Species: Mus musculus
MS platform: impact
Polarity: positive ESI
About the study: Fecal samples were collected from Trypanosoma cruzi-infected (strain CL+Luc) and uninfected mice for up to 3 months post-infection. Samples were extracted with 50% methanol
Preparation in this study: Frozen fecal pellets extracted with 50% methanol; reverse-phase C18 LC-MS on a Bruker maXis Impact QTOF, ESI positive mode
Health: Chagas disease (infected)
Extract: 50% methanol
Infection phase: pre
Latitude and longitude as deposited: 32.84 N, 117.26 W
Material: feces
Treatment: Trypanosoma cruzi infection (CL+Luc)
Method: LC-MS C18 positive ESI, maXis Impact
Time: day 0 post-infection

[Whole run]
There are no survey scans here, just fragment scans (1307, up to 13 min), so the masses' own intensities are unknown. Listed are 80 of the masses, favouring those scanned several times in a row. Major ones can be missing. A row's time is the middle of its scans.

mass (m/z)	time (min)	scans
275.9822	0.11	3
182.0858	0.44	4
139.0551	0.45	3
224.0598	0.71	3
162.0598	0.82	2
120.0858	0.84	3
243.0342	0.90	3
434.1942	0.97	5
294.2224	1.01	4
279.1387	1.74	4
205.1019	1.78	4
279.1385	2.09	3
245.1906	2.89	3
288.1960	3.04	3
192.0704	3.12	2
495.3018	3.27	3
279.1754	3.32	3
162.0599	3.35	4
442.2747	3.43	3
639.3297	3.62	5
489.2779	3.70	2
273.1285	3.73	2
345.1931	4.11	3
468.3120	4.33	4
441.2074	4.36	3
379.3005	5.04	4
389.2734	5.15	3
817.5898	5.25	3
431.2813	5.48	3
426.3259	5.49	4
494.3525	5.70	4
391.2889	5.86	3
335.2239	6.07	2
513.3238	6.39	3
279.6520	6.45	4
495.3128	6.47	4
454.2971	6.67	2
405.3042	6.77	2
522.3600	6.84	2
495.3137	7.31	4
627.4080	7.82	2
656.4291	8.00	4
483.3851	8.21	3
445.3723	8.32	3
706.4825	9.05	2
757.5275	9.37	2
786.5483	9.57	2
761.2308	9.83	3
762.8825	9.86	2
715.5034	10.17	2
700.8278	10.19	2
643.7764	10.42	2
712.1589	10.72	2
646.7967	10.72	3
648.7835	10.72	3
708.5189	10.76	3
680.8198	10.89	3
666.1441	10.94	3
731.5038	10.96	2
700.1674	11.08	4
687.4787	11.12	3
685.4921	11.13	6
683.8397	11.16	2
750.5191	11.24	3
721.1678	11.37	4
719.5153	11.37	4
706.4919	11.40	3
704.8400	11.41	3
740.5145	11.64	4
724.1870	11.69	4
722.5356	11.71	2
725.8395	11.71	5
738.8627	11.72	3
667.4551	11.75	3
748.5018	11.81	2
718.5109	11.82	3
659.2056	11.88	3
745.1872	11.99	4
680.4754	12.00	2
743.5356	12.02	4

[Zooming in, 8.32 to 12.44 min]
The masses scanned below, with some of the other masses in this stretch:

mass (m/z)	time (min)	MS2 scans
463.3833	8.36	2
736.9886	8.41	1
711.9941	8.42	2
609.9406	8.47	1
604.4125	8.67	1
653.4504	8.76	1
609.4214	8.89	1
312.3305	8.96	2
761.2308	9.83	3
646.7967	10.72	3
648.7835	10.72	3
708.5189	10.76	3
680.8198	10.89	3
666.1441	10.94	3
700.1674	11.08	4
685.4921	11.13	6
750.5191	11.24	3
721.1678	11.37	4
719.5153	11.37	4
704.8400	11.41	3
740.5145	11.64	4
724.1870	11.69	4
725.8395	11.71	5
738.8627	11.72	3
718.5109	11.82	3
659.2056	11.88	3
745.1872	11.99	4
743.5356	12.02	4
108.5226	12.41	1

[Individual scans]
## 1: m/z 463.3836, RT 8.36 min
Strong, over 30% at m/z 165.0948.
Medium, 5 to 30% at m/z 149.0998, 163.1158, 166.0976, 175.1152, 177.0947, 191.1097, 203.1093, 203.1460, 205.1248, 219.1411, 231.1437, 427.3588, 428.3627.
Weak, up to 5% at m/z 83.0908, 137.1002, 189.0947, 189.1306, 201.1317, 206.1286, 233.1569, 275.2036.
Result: Ion formula probably C29H51O4+. This ion alone may not settle the call. Some main peaks are unassigned, so the spectrum may be mixed.

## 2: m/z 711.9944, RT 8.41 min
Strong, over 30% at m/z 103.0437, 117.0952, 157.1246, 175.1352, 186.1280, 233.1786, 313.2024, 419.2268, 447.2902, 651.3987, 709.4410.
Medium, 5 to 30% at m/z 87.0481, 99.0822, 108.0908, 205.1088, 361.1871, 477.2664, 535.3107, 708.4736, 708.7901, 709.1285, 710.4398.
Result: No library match. No formula scored well.

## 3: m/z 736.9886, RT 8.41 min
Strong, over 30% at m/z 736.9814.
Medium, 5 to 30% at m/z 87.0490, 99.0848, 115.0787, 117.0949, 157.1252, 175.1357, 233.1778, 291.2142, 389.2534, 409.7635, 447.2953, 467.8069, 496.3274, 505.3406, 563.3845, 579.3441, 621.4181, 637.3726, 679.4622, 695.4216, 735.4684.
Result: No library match. No formula scored well.

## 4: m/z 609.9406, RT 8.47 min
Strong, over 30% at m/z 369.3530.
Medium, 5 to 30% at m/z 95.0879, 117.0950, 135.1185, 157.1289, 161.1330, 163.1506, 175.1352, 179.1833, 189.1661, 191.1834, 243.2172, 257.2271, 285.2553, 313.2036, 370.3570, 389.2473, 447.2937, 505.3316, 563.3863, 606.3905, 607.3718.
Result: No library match. No formula scored well.

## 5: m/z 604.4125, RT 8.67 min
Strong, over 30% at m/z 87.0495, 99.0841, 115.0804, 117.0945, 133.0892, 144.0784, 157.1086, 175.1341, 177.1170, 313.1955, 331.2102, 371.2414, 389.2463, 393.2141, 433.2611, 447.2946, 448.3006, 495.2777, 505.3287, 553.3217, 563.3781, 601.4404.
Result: Ion formula probably C28H62NO10S+. The call may need more than this one scan.

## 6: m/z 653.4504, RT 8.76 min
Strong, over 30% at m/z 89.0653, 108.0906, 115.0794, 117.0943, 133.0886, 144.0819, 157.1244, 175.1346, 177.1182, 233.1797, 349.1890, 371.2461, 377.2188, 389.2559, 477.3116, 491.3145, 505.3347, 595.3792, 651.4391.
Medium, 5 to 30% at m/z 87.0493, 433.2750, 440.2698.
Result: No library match. No formula scored well.

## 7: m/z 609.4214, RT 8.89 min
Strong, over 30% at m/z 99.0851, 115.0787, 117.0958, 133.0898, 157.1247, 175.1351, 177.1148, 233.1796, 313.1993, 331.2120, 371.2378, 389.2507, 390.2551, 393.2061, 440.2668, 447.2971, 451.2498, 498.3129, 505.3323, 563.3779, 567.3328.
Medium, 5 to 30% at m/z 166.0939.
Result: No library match. No formula scored well. Neutral losses: C2H6O to 563.3779.

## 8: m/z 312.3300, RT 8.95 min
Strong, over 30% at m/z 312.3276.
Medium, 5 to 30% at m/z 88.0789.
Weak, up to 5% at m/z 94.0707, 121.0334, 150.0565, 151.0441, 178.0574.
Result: Ion formula probably C20H42NO+. This scan alone may not settle the call.

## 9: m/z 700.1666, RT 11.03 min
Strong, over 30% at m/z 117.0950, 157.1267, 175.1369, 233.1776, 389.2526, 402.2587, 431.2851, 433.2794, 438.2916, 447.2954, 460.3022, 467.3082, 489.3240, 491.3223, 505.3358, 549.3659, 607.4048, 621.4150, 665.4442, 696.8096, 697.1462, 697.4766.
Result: Ion C34H39BrF3KNO4+; neutral C34H39BrF3NO4, RDBE 14; structure open.
Annotated peaks:
  233.1776 C12H25O4+
  460.3022 C31H39FNO+

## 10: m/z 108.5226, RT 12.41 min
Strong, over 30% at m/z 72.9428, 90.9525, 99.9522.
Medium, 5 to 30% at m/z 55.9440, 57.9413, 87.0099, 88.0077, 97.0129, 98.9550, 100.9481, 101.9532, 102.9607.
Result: Reads as inorganic or metal-containing ion. Confidence 0.80.

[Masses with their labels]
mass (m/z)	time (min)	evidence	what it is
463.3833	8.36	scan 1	tentatively C29H51O4+ (the spectrum may be mixed)
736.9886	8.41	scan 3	unknown
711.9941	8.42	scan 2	unknown
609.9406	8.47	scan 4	unknown
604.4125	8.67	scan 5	tentatively C28H62NO10S+
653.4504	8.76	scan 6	unknown
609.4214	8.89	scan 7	unknown
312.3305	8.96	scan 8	tentatively C20H42NO+
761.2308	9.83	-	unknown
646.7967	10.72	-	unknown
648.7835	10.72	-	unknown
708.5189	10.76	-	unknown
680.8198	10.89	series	probably an ethoxylated polymer, in a series with steps of C2H4O
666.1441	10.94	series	probably an ethoxylated polymer, in a series with steps of C2H4O
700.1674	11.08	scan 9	C34H39BrF3KNO4+, in a PEG-type series, so probably a contaminant
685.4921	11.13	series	probably an ethoxylated polymer, in a series with steps of C2H4O
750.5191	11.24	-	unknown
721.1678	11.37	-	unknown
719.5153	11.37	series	probably an ethoxylated polymer, in a series with steps of C2H4O
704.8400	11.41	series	probably an ethoxylated polymer, in a series with steps of C2H4O
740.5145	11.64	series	probably an ethoxylated polymer, in a series with steps of C2H4O
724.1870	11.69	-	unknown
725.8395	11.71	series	probably an ethoxylated polymer, in a series with steps of C2H4O
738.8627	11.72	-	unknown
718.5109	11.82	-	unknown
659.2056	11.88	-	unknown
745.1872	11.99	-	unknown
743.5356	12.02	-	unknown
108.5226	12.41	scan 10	probably an inorganic or metal-containing ion